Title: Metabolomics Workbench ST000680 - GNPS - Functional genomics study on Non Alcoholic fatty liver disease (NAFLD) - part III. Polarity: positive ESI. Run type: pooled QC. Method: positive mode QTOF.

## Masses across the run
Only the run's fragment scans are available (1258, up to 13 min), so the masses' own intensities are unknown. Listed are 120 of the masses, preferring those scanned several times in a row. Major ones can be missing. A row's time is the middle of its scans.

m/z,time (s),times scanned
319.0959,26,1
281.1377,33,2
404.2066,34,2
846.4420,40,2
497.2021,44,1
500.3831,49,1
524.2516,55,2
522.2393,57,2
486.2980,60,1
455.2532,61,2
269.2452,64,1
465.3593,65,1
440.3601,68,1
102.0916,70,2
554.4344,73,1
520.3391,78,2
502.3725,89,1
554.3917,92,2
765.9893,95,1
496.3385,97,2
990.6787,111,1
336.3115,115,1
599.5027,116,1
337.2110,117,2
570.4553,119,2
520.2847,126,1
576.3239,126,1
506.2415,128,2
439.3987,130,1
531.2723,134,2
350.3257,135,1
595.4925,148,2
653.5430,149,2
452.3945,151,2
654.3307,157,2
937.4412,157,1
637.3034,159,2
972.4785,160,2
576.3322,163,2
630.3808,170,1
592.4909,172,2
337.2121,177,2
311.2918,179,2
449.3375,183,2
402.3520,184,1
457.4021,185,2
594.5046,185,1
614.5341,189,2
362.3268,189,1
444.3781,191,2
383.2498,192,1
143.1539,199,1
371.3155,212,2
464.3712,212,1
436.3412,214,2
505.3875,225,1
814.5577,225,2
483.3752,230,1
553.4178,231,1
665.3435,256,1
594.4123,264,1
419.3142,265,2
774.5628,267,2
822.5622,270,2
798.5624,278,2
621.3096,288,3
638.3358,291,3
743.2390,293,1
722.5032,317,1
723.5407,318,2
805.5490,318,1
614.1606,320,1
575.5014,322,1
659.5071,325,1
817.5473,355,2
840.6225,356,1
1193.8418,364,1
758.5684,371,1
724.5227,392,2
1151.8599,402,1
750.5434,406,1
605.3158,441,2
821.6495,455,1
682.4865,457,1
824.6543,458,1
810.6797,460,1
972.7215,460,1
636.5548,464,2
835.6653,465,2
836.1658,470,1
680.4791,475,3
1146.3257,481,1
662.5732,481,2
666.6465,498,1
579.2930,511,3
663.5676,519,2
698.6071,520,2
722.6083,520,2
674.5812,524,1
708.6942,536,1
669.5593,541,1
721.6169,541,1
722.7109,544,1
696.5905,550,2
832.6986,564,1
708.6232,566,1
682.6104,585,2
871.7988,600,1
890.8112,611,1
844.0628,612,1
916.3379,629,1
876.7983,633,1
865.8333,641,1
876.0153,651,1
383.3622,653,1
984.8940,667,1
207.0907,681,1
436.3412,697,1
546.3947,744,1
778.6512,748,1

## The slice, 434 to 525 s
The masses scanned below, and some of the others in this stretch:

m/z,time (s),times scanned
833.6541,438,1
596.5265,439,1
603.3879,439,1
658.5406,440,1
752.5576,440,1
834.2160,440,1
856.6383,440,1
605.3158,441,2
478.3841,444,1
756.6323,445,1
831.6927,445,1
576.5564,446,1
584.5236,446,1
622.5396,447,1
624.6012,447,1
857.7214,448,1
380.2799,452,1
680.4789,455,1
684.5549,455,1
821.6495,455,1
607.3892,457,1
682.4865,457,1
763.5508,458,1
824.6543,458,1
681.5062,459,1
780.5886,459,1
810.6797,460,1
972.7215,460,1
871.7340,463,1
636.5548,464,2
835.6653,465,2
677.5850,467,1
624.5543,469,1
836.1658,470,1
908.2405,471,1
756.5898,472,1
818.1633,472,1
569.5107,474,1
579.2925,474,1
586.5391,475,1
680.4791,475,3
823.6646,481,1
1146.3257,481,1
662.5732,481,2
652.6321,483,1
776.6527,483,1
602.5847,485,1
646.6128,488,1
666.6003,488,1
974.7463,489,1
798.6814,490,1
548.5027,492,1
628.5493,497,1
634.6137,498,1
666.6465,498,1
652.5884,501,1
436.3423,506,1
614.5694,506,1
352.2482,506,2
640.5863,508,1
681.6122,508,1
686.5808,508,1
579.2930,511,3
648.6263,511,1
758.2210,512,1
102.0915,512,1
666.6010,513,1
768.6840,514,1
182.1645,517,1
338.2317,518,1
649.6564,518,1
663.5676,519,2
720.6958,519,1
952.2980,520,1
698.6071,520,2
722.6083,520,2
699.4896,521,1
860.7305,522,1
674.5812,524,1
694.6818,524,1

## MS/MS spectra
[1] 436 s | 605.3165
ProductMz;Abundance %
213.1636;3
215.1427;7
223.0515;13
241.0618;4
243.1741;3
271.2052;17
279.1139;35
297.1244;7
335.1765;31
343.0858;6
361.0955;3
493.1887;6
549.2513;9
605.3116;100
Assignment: C33H50O6P2, [M+H]+: Bis (2,4-di-tert-butylphenyl) pentaerythritol diphosphite or an isomer (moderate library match). CC(C)(C)c1ccc(OP2OCC3(CO2)COP(Oc2ccc(C(C)(C)C)cc2C(C)(C)C)OC3)c(C(C)(C)C)c1

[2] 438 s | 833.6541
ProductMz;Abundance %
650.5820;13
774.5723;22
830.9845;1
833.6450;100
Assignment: [M+Na]+ of SM 42:3;O2, C47H91N2O6P.

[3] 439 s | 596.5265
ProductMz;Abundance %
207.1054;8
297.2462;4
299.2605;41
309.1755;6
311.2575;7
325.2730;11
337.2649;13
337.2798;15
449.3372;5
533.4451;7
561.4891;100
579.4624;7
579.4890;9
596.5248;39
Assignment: Ion formula C36H70NO5+; adduct and structure open.

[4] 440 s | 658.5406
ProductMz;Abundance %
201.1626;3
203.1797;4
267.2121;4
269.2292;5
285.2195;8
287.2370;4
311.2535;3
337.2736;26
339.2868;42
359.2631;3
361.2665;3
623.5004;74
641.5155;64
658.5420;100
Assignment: Ion formula probably C41H72NO5+.

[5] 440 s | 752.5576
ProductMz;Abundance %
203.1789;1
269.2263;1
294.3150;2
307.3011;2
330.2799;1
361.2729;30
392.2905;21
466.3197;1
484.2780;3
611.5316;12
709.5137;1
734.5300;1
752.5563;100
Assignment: [M+H]+ of PE O-38:5, C43H78NO7P.

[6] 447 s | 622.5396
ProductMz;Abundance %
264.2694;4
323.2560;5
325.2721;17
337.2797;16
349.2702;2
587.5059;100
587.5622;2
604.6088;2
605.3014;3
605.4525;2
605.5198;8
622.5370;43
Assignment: Ion formula probably C38H72NO5+.

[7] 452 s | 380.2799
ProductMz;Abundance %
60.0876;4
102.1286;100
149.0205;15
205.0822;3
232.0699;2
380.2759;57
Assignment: Fragments with one fitting formula: 102.1286 C6H16N+. Tentative formulas, best first: C22H38NO4+, score 0.23. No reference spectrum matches.

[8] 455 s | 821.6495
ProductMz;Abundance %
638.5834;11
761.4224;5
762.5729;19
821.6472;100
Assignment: Likely formula C46H91N2O6P ([M+Na]+, ion C46H91N2NaO6P+).

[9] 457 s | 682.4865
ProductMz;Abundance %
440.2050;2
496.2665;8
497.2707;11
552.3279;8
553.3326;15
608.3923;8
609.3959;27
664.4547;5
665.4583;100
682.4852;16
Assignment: Mass differences fit NH3 to 665.4583. Ion formula probably C42H67NO4P+. The selected precursor is its M+2 isotope peak.

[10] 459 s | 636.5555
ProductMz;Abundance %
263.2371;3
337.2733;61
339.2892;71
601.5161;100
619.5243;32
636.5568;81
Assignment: Level 3: DG 18:1_18:2 | C39H70O5 | [M+NH4]+.

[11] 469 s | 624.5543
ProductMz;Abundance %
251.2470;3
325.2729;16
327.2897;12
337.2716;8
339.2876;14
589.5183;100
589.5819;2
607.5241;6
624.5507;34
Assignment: Likely formula C38H70O5 ([M+NH4]+, ion C38H74NO5+).

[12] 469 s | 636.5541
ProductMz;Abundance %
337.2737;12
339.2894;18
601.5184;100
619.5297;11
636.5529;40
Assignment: Likely formula C39H70O5 ([M+NH4]+, ion C39H74NO5+). Class: Glycerolipids.

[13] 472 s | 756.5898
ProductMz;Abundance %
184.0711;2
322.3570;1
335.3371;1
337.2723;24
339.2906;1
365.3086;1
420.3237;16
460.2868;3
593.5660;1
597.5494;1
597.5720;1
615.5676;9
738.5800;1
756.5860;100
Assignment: Ion formula C43H83NO7P+; adduct and structure open.

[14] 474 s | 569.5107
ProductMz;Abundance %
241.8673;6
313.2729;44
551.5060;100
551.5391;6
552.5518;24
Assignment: Ion formula probably C35H69O5+.

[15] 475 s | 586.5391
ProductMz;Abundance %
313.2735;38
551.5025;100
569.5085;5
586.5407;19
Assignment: Level 3: DG 16:0_16:0 | C35H68O5 | [M+NH4]+.

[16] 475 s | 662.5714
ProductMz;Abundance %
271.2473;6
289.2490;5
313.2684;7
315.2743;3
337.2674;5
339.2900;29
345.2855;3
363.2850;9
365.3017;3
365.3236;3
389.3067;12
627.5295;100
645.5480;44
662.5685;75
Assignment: Mass differences fit NH3 to 645.5480. Ion formula probably C41H76NO5+. A better scan would help confirm this.

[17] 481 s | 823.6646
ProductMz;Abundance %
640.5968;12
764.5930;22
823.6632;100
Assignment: [M+Na]+ of SM 41:1;O2, C46H93N2O6P.

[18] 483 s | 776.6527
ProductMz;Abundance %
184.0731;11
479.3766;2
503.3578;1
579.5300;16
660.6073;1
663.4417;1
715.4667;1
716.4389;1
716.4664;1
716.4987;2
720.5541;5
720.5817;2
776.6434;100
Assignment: [M+H]+ of PC O-36:0, C44H90NO7P (rule-based lipid annotation). Only the total of carbons and double bonds is known.

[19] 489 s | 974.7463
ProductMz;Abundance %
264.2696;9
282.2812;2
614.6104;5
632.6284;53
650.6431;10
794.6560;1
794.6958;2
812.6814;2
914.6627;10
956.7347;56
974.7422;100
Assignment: Likely formula C54H103NO13 ([M+H]+, ion C54H104NO13+).

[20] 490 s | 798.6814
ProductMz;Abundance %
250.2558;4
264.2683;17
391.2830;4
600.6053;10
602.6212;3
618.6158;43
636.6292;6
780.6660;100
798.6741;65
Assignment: Tentative: HexCer 18:1;O2/23:0 (C47H91NO8, [M+H]+).

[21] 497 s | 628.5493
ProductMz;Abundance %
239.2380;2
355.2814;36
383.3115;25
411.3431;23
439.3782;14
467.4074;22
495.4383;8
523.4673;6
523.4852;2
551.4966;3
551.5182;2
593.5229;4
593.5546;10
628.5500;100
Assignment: Level 3: TG 34:0 | C37H70O6 | [M+NH4]+.

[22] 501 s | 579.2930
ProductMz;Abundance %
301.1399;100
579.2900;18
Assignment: Ion formula probably C32H44NaO8+.

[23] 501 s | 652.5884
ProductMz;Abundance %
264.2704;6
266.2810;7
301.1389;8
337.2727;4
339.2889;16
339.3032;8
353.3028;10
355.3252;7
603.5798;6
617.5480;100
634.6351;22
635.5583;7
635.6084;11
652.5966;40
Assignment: Likely formula C40H74O5 ([M+NH4]+, ion C40H78NO5+). A better scan would help confirm this.

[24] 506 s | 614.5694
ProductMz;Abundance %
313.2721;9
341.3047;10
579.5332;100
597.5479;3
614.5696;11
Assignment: Ion formula probably C37H76NO5+.

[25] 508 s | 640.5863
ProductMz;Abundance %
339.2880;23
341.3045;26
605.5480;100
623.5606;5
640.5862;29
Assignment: Likely formula C39H74O5 ([M+NH4]+, ion C39H78NO5+).

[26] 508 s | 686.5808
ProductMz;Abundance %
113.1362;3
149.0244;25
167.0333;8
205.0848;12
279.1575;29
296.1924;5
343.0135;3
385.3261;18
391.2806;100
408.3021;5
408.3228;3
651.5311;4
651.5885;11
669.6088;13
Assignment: Ion formula probably C42H81KNO3+. This ion alone may not settle the call.

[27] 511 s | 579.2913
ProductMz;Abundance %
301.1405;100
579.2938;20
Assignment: Ion formula probably C32H44NaO8+.

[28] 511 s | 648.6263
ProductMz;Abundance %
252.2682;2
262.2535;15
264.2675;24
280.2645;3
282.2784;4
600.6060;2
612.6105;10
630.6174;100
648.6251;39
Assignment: Likely formula C42H81NO3 ([M+H]+, ion C42H82NO3+).

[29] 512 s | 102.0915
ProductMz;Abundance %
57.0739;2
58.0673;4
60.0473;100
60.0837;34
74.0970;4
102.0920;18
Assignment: Ion formula probably C5H12NO+.

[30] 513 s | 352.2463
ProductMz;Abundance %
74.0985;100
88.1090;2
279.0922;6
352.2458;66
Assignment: Ion formula C20H34NO4+; adduct and structure open. A better scan would help confirm this.

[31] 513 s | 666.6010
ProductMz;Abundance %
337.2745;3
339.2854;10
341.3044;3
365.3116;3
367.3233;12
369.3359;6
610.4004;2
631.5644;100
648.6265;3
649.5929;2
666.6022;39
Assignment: Mass differences fit H2O + NH3 to 631.5644. Likely formula C41H76O5 ([M+NH4]+, ion C41H80NO5+). A better scan would help confirm this.

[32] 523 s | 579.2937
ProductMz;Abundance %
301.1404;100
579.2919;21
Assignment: Ion formula probably C32H44NaO8+. A better scan would help confirm this.

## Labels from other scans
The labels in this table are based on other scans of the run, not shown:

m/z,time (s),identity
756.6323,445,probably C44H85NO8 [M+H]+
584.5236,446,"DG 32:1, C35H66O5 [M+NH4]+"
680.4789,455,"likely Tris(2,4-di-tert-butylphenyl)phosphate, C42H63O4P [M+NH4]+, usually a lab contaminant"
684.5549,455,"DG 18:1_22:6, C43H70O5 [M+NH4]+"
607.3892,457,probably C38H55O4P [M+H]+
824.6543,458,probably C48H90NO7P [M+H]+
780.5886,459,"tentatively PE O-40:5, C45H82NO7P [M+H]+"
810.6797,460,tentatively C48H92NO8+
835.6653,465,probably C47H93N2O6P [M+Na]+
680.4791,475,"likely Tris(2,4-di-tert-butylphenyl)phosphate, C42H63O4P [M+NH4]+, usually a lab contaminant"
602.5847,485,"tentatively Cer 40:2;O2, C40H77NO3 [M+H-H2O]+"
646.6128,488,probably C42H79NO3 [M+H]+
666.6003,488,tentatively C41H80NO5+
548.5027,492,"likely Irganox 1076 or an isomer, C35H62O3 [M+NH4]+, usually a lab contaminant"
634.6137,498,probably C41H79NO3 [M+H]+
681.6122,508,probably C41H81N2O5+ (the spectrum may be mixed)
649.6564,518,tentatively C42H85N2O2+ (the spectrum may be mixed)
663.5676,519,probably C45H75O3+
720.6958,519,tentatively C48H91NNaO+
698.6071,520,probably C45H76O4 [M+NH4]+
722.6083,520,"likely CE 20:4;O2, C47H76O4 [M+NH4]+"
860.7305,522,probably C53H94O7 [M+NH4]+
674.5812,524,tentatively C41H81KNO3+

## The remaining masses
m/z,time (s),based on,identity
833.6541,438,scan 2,"SM 42:3;O2, C47H91N2O6P [M+Na]+"
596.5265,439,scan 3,C36H70NO5+
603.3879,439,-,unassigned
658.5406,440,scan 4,tentatively C41H72NO5+
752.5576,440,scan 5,"PE O-38:5, C43H78NO7P [M+H]+"
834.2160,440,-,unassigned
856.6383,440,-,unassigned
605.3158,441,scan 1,"tentatively Bis (2,4-di-tert-butylphenyl) pentaerythritol diphosphite or an isomer, C33H50O6P2 [M+H]+, usually a lab contaminant"
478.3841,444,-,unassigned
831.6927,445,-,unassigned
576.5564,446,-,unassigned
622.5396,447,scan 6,tentatively C38H72NO5+
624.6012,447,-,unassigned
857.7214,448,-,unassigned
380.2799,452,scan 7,unassigned
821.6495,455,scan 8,probably C46H91N2O6P [M+Na]+
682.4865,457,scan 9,perhaps an isotope peak of C42H67NO4P+
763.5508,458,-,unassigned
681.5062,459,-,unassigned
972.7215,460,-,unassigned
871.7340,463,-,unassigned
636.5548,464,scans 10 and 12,"DG 18:1_18:2, C39H70O5 [M+NH4]+"
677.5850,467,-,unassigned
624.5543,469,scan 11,probably C38H70O5 [M+NH4]+
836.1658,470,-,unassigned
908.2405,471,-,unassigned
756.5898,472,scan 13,C43H83NO7P+
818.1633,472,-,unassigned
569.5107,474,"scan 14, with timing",probably [M+H]+ of the molecule that gives 586.5391 (DG 16:0_16:0)
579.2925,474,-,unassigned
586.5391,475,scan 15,"DG 16:0_16:0, C35H68O5 [M+NH4]+"
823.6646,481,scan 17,"SM 41:1;O2, C46H93N2O6P [M+Na]+"
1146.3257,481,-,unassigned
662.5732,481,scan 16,tentatively C41H76NO5+
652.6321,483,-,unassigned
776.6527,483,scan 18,"PC O-36:0, C44H90NO7P [M+H]+"
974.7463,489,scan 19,probably C54H103NO13 [M+H]+
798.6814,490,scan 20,"tentatively HexCer 18:1;O2/23:0 or an isomer, C47H91NO8 [M+H]+"
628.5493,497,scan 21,"TG 34:0, C37H70O6 [M+NH4]+"
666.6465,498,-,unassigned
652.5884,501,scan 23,probably C40H74O5 [M+NH4]+
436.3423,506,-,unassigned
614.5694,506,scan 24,tentatively C37H76NO5+
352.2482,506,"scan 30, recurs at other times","probably C20H34NO4+ (perhaps background, or a peak's tail)"
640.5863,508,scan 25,probably C39H74O5 [M+NH4]+
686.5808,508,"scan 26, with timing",probably [M+K]+ of the molecule that gives 648.6263 (C42H81NO3)
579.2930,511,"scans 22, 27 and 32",tentatively C32H44NaO8+
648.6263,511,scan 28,probably C42H81NO3 [M+H]+
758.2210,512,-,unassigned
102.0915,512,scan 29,tentatively C5H12NO+
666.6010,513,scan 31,probably C41H76O5 [M+NH4]+
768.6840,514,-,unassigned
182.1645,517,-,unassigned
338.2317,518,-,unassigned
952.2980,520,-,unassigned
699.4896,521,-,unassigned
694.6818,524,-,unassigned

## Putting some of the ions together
- At 475 s, 2 masses probably come from one molecule, DG 16:0_16:0 (C35H68O5): 586.5391 [M+NH4]+ and 569.5107 [M+H]+.
- At 511 s, 2 masses probably come from one molecule, C42H81NO3: 648.6263 [M+H]+ and 686.5808 [M+K]+.